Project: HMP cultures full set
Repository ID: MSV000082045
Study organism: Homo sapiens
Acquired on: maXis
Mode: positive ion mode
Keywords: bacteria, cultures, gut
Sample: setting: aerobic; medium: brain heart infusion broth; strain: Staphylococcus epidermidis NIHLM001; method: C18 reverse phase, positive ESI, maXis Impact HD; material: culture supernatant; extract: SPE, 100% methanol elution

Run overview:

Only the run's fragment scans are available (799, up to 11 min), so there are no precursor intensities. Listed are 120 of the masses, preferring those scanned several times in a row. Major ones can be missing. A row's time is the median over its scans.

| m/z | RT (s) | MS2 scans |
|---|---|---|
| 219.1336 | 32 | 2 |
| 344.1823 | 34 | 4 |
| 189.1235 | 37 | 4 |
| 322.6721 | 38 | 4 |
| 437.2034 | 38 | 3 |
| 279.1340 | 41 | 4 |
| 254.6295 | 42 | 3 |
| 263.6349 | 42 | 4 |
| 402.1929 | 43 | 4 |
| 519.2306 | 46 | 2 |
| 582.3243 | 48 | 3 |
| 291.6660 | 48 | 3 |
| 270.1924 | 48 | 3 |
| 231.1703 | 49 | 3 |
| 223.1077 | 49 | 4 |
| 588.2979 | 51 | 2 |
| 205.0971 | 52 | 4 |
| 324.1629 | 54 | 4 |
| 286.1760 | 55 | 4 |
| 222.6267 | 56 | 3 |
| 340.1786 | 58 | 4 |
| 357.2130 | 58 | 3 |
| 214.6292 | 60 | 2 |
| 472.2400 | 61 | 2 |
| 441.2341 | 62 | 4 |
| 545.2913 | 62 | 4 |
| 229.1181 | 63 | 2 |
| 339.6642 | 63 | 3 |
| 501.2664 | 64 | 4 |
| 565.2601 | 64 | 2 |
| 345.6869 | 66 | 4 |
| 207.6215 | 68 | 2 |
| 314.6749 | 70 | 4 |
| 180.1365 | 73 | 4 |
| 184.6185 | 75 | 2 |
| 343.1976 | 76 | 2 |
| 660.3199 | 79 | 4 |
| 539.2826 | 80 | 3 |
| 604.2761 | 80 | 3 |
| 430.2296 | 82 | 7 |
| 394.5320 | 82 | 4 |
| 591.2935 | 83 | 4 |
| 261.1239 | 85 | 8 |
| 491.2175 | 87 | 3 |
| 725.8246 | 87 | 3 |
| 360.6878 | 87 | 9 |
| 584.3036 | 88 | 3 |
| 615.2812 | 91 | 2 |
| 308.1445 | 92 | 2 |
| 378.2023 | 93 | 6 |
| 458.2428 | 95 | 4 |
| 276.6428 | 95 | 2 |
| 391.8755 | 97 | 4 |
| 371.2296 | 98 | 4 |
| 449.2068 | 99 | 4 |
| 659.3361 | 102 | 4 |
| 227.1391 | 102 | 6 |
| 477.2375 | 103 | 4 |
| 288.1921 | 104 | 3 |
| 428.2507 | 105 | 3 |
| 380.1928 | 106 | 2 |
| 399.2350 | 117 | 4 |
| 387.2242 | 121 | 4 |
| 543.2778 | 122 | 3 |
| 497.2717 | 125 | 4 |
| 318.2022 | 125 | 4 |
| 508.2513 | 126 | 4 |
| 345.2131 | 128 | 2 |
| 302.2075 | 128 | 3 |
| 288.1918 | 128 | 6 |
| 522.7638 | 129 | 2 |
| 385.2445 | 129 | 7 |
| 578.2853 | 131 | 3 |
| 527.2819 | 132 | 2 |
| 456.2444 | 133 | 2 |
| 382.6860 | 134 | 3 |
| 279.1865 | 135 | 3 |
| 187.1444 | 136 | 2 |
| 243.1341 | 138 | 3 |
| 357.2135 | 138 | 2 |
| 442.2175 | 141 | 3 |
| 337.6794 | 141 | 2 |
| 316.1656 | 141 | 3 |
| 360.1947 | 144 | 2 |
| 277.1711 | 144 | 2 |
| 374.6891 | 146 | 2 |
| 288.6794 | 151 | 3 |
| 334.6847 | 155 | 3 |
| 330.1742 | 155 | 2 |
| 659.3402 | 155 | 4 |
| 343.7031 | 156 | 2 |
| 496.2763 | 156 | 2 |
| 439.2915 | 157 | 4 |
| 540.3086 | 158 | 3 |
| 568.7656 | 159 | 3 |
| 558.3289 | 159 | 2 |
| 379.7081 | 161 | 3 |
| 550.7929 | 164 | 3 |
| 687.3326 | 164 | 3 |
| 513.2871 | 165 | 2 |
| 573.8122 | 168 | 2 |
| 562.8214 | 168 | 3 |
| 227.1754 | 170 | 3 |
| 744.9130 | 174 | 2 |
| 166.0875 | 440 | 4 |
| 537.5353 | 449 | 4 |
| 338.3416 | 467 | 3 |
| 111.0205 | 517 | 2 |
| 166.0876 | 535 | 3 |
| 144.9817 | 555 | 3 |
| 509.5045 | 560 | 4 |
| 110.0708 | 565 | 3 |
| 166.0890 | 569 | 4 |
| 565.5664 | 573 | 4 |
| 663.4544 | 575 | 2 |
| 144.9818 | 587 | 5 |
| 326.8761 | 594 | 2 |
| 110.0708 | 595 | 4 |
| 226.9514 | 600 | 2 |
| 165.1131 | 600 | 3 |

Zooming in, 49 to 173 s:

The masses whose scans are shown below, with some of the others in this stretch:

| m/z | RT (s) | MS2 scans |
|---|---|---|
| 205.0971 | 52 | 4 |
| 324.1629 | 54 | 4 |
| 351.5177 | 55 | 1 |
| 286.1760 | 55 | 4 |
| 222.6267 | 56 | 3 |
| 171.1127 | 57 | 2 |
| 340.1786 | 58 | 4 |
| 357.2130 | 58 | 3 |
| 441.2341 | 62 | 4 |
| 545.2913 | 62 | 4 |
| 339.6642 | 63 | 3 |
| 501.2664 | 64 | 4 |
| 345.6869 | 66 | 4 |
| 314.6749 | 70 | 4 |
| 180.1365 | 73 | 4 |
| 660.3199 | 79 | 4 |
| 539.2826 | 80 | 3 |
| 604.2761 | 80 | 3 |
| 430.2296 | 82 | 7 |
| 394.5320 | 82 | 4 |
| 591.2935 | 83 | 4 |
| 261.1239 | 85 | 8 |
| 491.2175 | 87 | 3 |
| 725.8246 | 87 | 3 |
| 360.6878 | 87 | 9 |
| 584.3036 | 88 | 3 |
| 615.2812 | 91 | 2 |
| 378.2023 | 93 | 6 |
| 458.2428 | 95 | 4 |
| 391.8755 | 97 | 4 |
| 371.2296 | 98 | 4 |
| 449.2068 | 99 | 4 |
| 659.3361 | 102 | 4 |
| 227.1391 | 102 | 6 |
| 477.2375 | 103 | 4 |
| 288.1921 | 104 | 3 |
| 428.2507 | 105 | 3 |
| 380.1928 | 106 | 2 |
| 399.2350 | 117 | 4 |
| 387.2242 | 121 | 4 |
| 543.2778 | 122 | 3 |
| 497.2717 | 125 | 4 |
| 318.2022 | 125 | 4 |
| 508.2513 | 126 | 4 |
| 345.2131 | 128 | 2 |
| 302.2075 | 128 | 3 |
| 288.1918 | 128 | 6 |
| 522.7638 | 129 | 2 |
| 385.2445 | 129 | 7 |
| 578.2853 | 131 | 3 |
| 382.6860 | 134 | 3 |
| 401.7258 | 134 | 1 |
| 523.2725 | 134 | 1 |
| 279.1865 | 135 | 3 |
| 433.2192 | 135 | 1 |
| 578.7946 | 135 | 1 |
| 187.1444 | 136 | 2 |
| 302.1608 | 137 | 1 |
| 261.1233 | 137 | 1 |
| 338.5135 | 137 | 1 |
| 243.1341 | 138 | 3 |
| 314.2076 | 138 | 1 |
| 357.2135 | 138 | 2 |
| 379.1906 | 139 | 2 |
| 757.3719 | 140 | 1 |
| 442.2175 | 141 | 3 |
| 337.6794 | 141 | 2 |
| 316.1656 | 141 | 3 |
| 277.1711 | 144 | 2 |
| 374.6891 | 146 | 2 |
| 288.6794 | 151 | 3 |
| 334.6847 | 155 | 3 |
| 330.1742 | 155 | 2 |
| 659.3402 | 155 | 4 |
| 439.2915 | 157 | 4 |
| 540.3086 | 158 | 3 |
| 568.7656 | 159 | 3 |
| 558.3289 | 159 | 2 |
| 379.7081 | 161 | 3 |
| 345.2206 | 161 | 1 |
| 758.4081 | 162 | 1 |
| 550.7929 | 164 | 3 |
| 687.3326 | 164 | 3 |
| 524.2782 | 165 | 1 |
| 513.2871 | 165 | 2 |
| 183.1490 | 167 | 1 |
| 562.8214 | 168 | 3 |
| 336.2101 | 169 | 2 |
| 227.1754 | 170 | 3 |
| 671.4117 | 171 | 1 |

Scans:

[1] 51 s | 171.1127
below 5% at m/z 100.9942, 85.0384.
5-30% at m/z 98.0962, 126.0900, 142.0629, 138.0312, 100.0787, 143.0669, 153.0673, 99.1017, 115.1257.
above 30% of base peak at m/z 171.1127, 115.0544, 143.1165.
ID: Composition C8H15N2O2+; not identified further. This scan alone may not settle the call.

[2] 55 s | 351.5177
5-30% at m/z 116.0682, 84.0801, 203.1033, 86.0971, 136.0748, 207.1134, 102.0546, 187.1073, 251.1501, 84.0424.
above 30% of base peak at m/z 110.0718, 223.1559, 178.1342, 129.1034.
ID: Low-mass fragments fit 102.0546 C4H8NO2+, 86.0971 C5H12N+, 84.0801 C5H10N+. Formula: undetermined. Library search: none.

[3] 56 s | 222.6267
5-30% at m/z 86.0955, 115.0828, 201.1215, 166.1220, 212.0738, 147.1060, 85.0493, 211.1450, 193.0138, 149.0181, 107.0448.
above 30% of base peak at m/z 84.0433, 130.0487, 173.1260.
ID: Formula: undetermined. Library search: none.

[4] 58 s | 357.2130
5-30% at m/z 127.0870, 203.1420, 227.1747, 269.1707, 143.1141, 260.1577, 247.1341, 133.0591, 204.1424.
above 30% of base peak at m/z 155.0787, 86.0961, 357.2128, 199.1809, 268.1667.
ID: C16H29N4O5+; most likely C16H28N4O5 as [M+H]+. No structure assigned. (p = 0.95).
Peak assignments:
86.0961: C5H12N+
127.0870: C6H11N2O+
199.1809: C11H23N2O+
203.1420: C14H19O+
227.1747: C12H23N2O2+
357.2128: C16H29N4O5+ (precursor)
Structure candidates for C16H28N4O5 [M+H]+, most likely first:
0.12 CC(C)CC(NC(=O)CNC(=O)C1CCCN1)C(=O)NC(C)C(=O)O (in silico)
0.07 CCC(C)C(NC(=O)CNC(=O)C1CCCN1)C(=O)NC(C)C(=O)O (in silico)
0.81 something else

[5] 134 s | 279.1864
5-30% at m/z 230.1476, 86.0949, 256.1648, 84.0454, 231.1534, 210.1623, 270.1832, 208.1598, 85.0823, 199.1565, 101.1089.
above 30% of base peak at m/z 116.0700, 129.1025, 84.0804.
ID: Tentative composition C19H23N2+. This scan alone may not settle the call. Some main peaks are unassigned, so the spectrum may be mixed.

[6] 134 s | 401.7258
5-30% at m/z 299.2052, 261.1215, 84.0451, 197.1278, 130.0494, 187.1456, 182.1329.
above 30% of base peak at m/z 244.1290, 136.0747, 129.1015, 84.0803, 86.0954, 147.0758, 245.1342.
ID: Low-mass fragments fit 130.0494 C5H8NO3+, 86.0954 C5H12N+, 84.0803 C5H10N+, 84.0451 C4H6NO+. Formula: undetermined. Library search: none.

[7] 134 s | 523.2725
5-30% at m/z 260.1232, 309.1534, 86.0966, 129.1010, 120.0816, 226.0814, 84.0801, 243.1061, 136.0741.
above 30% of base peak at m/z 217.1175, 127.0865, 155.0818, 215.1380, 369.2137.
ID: Low-mass fragments fit 120.0816 C8H10N+, 86.0966 C5H12N+, 84.0801 C5H10N+. Formula: undetermined. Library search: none.

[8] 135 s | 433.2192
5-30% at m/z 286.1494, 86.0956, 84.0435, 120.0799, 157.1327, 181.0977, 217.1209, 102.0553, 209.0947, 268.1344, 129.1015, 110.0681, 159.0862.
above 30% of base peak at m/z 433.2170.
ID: Tentative composition C20H29N6O5+. (p = 0.58).
Peak assignments:
84.0435: C4H6NO+
86.0956: C5H12N+
102.0553: C4H8NO2+
120.0799: C8H10N+
129.1015: C6H13N2O+
157.1327: C8H17N2O+
159.0862: C5H11N4O2+
181.0977: C9H13N2O2+
209.0947: C15H13O+
217.1209: C14H17O2+
268.1344: C17H18NO2+
286.1494: C11H20N5O4+
433.2170: C20H29N6O5+ (precursor)

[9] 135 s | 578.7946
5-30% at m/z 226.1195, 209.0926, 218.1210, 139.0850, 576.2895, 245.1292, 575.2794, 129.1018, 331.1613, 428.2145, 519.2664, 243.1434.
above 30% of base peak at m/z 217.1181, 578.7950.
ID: Formula: undetermined. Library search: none.

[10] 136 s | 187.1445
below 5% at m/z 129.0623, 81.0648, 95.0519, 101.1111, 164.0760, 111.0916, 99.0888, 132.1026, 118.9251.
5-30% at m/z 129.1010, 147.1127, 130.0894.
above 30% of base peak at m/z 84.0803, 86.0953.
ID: C9H19N2O2+; most likely C9H18N2O2 as [M+H]+. No structure assigned. (p = 0.80).
Peak assignments:
84.0803: C5H10N+
86.0953: C5H12N+
129.1010: C6H13N2O+
147.1127: C6H15N2O2+

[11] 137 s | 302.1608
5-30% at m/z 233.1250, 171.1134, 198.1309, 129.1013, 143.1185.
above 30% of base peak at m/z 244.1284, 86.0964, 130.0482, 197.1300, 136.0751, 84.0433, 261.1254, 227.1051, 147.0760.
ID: Low-mass fragments fit 143.1185 C7H15N2O+, 86.0964 C5H12N+. Formula: undetermined. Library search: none.

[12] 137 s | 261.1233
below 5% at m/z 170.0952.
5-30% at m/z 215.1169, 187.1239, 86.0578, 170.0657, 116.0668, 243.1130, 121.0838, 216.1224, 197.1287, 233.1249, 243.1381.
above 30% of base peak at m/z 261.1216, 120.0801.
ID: C14H17N2O3+; most likely C14H16N2O3 as [M+H]+. No structure assigned. This scan alone may not settle the call. (p = 0.75).
Peak assignments:
120.0801: C8H10N+
170.0952: C12H12N+
187.1239: C12H15N2+
215.1169: C13H15N2O+
243.1130: C14H15N2O2+
261.1216: C14H17N2O3+ (precursor)

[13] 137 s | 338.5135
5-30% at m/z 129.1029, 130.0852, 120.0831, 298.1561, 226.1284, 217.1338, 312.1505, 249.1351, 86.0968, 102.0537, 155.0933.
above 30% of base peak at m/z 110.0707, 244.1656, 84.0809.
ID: Low-mass fragments fit 129.1029 C6H13N2O+, 102.0537 C4H8NO2+, 86.0968 C5H12N+, 84.0809 C5H10N+. Formula: undetermined. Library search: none.

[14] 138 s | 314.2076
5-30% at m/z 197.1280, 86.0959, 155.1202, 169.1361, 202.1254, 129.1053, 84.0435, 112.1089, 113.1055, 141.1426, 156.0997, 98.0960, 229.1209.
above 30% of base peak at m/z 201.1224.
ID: Composition C15H28N3O4+; not identified further. This scan alone may not settle the call. (p = 0.97).
Peak assignments:
84.0435: C4H6NO+
86.0959: C5H12N+
98.0960: C6H12N+
197.1280: C10H17N2O2+
201.1224: C9H17N2O3+

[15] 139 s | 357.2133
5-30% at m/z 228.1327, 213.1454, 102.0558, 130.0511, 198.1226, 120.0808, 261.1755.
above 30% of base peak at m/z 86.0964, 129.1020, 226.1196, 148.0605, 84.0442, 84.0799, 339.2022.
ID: C16H29N4O5+; most likely C16H28N4O5 as [M+H]+. No structure assigned. (p = 0.84).
Peak assignments:
84.0442: C4H6NO+
84.0799: C5H10N+
86.0964: C5H12N+
102.0558: C4H8NO2+
120.0808: C8H10N+
129.1020: C6H13N2O+
130.0511: C8H6N2+•
148.0605: C5H10NO4+
198.1226: C9H16N3O2+
228.1327: C10H18N3O3+
339.2022: C16H27N4O4+

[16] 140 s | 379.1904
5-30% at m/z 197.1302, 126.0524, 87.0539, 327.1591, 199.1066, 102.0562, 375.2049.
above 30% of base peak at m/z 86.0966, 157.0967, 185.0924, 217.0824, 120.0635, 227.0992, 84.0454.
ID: Low-mass fragments fit 87.0539 C3H7N2O+, 86.0966 C5H12N+, 84.0454 C4H6NO+. Formula: undetermined. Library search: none.

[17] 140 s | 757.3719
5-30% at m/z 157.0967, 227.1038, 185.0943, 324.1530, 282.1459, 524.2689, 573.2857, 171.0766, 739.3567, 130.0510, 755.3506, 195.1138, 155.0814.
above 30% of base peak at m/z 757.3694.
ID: C32H53N8O13+; most likely C32H52N8O13 as [M+H]+. No structure assigned. This scan alone may not settle the call. (p = 0.75).
Peak assignments:
130.0510: C8H6N2+•
155.0814: C7H11N2O2+
157.0967: C7H13N2O2+
171.0766: C7H11N2O3+
195.1138: C10H15N2O2+
739.3567: C32H51N8O12+
757.3694: C32H53N8O13+ (precursor)

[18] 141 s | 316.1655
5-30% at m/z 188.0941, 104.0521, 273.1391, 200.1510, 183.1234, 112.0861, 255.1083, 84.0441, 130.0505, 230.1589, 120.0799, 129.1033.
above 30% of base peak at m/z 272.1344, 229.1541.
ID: Low-mass fragments fit 84.0441 C4H6NO+. Formula: undetermined. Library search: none.

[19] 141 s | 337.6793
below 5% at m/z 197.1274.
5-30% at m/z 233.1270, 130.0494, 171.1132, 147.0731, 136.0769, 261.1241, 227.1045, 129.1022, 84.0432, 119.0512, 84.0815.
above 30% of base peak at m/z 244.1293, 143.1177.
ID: Low-mass fragments fit 130.0494 C5H8NO3+, 84.0815 C5H10N+. Formula: undetermined. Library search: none.

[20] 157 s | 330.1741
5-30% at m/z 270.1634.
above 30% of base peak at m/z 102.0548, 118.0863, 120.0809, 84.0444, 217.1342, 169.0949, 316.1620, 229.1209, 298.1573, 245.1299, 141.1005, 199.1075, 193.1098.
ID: Low-mass fragments fit 120.0809 C8H10N+, 118.0863 C5H12NO2+, 102.0548 C4H8NO2+, 84.0444 C4H6NO+. Formula: undetermined. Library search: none.

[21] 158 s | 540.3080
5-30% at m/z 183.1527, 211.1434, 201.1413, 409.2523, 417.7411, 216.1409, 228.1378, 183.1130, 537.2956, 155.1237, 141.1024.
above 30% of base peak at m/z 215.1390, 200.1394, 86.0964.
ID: Low-mass fragments fit 86.0964 C5H12N+. Formula: undetermined. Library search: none.

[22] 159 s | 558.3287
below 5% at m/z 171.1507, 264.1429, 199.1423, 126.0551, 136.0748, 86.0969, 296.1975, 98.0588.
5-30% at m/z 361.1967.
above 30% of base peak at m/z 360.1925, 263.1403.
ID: Likely CC(C)C(N)C(=O)NC(C(=O)N1CCCC1C(=O)N1CCCC1C(=O)NC(Cc1ccccc1)C(=O)O)C(C)C or a close isomer (C29H43N5O6, [M+H]+). (p = 0.78).
Peak assignments:
360.1925: C19H26N3O4+

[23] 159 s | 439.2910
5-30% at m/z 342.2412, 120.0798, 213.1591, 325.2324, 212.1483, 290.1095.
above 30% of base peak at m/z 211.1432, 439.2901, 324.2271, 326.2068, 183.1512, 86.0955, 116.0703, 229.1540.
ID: C22H39N4O5+; most likely C22H38N4O5 as [M+H]+. No structure assigned. (p = 0.90). Class: Polypeptides.
Peak assignments:
86.0955: C5H12N+
116.0703: C5H10NO2+
120.0798: C8H10N+
211.1432: C11H19N2O2+
213.1591: C11H21N2O2+
229.1540: C11H21N2O3+
324.2271: C17H30N3O3+
326.2068: C16H28N3O4+
439.2901: C22H39N4O5+ (precursor)

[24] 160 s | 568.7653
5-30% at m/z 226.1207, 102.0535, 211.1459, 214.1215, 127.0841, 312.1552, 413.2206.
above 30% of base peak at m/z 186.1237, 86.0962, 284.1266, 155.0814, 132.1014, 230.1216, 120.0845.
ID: Low-mass fragments fit 102.0535 C4H8NO2+, 86.0962 C5H12N+. Formula: undetermined. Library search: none.

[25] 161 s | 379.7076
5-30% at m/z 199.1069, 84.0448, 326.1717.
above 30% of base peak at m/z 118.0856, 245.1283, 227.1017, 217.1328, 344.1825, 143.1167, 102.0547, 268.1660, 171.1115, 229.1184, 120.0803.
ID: Low-mass fragments fit 120.0803 C8H10N+, 118.0856 C5H12NO2+, 102.0547 C4H8NO2+, 84.0448 C4H6NO+. Formula: undetermined. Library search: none.

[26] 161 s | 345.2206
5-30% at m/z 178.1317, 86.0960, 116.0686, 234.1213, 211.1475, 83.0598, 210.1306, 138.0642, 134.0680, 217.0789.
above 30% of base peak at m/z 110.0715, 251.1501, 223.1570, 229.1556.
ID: Low-mass fragments fit 86.0960 C5H12N+, 83.0598 C4H7N2+. Formula: undetermined. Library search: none.

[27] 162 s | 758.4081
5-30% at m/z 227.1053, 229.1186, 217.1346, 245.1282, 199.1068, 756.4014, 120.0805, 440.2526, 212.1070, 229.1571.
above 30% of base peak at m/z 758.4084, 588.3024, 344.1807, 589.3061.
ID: C37H56N7O10+; most likely C37H55N7O10 as [M+H]+. No structure assigned. This scan alone may not settle the call. (p = 0.72).
Peak assignments:
120.0805: C8H10N+
199.1068: C9H15N2O3+
212.1070: C14H14NO+
217.1346: C13H17N2O+
227.1053: C15H15O2+
229.1571: C16H21O+
245.1282: C14H17N2O2+

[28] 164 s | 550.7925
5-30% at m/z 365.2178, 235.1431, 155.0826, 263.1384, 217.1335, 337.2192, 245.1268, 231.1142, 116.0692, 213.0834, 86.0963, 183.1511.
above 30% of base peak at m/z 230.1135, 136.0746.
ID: Low-mass fragments fit 116.0692 C5H10NO2+, 86.0963 C5H12N+. Formula: undetermined. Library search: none.

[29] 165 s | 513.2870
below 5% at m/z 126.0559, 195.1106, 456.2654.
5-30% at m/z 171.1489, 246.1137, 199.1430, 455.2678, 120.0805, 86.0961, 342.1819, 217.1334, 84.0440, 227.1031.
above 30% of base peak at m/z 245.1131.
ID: Low-mass fragments fit 120.0805 C8H10N+, 86.0961 C5H12N+, 84.0440 C4H6NO+. Formula: undetermined. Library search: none.

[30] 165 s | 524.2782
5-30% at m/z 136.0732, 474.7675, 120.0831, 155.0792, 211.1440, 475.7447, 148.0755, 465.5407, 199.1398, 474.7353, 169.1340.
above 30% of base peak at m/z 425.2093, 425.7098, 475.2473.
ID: Low-mass fragments fit 169.1340 C9H17N2O+. Formula: undetermined. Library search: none.

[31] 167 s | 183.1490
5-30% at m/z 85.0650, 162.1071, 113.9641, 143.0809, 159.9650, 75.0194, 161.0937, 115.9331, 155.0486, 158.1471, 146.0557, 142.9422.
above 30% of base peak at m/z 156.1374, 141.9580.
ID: C10H19N2O+; most likely C10H18N2O as [M+H]+. No structure assigned. Some main peaks are unassigned, so the spectrum may be mixed.

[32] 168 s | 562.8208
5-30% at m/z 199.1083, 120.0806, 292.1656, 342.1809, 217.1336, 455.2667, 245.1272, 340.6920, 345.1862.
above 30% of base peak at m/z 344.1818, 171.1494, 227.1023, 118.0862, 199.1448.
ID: Low-mass fragments fit 120.0806 C8H10N+, 118.0862 C5H12NO2+. Formula: undetermined. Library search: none.

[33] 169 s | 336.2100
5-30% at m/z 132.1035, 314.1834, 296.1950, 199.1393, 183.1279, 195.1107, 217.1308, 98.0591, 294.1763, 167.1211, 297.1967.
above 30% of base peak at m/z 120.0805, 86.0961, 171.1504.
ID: Low-mass fragments fit 120.0805 C8H10N+, 86.0961 C5H12N+. Formula: undetermined. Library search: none.

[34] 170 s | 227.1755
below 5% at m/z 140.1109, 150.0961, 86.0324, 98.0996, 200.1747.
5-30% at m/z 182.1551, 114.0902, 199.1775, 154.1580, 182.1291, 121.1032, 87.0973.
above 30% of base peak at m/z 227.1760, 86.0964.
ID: C12H23N2O2+; most likely C12H22N2O2 as [M+H]+. No structure assigned. (p = 0.71). Class: Carboxylic acids and derivatives. This scan alone may not settle the call.
Peak assignments:
86.0964: C5H12N+
114.0902: C6H12NO+
154.1580: C10H20N+
227.1760: C12H23N2O2+ (precursor)
Structure candidates for C12H22N2O2 [M+H]+, most likely first:
0.40 Cyclo(L-leucyl-leucyl), CC(C)CC1NC(=O)C(CC(C)C)NC1=O
0.09 Cyclo-(Leu-Ile), CCC(C)C1N=C(O)C(CC(C)C)N=C1O
0.05 cyclo(L-isoleucyl-isoleucyl), CCC(C)C1NC(=O)C(C(C)CC)NC1=O
0.46 something else

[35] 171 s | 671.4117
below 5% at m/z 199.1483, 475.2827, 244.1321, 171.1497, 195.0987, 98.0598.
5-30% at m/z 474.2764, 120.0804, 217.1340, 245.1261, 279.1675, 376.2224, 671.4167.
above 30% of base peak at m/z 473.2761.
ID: [M+H]+ of C35H54N6O7; a weak lead is CC(C)CC(NC(=O)C(Cc1ccccc1)NC(=O)C1CCCN1C(=O)C1CCCN1C(=O)C(NC(=O)C(N)C(C)C)C(C)C)C(=O)O or something close to it. (p = 0.55).
Peak assignments:
120.0804: C8H10N+
217.1340: C13H17N2O+
376.2224: C20H30N3O4+
473.2761: C25H37N4O5+
671.4167: C35H55N6O7+ (precursor)

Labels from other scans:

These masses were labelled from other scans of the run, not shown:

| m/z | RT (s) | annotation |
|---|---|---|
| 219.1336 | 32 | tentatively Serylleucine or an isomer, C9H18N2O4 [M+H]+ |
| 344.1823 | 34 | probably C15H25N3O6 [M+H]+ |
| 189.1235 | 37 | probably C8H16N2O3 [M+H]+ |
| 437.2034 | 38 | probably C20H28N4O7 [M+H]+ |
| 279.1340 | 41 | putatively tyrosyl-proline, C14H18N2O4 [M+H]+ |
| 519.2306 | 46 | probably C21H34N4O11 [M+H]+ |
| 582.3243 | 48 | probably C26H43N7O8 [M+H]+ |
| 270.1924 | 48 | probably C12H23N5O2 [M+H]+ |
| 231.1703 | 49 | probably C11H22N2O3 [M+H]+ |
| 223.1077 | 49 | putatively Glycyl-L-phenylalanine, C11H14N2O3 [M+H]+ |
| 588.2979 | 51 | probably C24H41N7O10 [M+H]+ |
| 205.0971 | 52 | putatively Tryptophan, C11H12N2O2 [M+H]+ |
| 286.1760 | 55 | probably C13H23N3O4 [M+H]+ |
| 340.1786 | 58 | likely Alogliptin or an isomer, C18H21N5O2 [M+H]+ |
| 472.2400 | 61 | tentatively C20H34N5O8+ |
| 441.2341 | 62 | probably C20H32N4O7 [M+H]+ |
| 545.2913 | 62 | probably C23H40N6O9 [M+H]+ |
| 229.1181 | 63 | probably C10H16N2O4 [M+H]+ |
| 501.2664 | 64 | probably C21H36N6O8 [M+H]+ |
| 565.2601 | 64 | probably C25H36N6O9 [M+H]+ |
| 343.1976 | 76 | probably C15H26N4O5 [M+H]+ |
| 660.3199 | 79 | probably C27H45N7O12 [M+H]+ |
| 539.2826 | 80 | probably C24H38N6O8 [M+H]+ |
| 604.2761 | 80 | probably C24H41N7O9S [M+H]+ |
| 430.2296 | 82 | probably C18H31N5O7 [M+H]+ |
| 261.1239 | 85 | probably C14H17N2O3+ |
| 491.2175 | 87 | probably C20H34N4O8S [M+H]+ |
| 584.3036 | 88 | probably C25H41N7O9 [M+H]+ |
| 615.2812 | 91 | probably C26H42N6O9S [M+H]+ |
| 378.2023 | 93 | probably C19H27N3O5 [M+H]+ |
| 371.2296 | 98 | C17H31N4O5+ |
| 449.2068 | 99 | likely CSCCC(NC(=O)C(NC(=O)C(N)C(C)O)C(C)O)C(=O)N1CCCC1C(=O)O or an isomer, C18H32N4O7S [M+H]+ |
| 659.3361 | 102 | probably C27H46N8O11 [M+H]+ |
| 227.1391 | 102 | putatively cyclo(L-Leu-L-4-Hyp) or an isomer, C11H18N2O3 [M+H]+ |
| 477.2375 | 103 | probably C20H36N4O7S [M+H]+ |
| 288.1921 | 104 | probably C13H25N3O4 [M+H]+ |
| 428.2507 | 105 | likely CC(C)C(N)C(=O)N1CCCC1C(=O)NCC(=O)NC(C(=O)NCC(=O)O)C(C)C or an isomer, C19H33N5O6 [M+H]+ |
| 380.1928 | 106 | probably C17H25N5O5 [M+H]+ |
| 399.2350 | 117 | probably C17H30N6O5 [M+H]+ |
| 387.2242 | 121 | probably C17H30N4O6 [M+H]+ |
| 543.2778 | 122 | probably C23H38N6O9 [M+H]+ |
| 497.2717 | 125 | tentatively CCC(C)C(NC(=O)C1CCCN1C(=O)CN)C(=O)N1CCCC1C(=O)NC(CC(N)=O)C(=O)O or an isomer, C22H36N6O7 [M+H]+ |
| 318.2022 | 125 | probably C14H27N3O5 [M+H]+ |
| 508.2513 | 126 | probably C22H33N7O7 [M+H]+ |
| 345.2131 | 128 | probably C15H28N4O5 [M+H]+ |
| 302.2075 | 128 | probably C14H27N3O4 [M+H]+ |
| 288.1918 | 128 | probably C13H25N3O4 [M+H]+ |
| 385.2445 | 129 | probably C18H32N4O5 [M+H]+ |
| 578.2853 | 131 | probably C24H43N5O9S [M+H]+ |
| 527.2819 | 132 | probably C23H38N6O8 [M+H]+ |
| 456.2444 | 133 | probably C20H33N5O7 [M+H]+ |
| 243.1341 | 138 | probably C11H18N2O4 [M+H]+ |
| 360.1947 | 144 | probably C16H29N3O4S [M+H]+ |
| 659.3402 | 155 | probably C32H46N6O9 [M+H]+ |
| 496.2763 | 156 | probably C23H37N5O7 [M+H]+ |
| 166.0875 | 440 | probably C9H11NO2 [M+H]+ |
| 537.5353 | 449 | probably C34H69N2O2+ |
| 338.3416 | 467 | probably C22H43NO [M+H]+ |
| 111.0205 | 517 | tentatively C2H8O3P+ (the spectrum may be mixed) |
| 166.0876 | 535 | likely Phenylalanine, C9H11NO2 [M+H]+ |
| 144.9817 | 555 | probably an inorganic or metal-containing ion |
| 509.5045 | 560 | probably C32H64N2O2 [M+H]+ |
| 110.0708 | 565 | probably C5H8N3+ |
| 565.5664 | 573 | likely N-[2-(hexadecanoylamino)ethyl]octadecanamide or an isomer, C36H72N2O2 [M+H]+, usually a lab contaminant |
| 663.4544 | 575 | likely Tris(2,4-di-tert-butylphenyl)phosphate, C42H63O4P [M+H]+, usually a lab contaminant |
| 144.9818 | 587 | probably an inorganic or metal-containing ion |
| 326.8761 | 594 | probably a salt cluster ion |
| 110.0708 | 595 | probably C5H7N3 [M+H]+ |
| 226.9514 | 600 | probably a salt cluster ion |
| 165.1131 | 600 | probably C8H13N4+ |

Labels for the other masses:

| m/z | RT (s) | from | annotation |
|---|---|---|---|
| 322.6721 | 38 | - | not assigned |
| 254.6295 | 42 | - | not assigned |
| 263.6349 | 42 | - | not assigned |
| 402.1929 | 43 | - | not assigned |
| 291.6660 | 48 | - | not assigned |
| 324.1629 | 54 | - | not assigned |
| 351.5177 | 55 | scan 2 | not assigned |
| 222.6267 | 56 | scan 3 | not assigned |
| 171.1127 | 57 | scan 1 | probably C8H15N2O2+ |
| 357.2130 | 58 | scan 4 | probably C16H28N4O5 [M+H]+ |
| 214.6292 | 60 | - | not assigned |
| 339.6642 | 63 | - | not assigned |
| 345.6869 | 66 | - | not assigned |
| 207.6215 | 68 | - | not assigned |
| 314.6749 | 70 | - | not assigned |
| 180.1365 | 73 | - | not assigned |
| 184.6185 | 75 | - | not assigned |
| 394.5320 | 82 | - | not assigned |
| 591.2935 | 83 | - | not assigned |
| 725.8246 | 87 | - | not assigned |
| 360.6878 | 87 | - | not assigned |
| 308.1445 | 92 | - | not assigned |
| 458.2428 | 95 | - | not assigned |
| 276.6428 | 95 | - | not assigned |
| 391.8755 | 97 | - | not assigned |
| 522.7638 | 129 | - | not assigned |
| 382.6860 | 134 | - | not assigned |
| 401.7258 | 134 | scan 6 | not assigned |
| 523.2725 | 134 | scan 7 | not assigned |
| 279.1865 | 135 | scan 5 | tentatively C19H23N2+ (the spectrum may be mixed) |
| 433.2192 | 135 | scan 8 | tentatively C20H29N6O5+ |
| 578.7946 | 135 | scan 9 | not assigned |
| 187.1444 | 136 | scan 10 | probably C9H18N2O2 [M+H]+ |
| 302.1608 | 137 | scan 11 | not assigned |
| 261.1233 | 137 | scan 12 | probably C14H16N2O3 [M+H]+ |
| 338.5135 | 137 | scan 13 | not assigned |
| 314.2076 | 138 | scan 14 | probably C15H28N3O4+ |
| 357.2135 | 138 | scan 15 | probably C16H28N4O5 [M+H]+ |
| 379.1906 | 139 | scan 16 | not assigned |
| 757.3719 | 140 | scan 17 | probably C32H52N8O13 [M+H]+ |
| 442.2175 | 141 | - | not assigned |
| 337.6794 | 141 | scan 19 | not assigned |
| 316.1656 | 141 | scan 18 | not assigned |
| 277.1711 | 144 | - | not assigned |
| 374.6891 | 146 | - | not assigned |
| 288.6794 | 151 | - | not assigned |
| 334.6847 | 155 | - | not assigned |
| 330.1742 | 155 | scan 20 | not assigned |
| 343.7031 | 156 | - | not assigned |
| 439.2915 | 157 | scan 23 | probably C22H38N4O5 [M+H]+ |
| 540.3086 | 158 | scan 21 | not assigned |
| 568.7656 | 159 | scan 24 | not assigned |
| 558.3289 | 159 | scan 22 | likely CC(C)C(N)C(=O)NC(C(=O)N1CCCC1C(=O)N1CCCC1C(=O)NC(Cc1ccccc1)C(=O)O)C(C)C or an isomer, C29H43N5O6 [M+H]+ |
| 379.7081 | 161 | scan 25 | not assigned |
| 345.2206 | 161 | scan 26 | not assigned |
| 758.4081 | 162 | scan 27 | probably C37H55N7O10 [M+H]+ |
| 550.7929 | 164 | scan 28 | not assigned |
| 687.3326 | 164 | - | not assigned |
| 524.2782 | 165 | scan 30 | not assigned |
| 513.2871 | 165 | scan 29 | not assigned |
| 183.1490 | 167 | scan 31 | probably C10H18N2O [M+H]+ (the spectrum may be mixed) |
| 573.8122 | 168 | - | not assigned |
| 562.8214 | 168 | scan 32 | not assigned |
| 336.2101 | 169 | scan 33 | not assigned |
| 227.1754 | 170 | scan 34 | probably C12H22N2O2 [M+H]+ |
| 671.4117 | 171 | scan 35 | tentatively CC(C)CC(NC(=O)C(Cc1ccccc1)NC(=O)C1CCCN1C(=O)C1CCCN1C(=O)C(NC(=O)C(N)C(C)C)C(C)C)C(=O)O or an isomer, C35H54N6O7 [M+H]+ |
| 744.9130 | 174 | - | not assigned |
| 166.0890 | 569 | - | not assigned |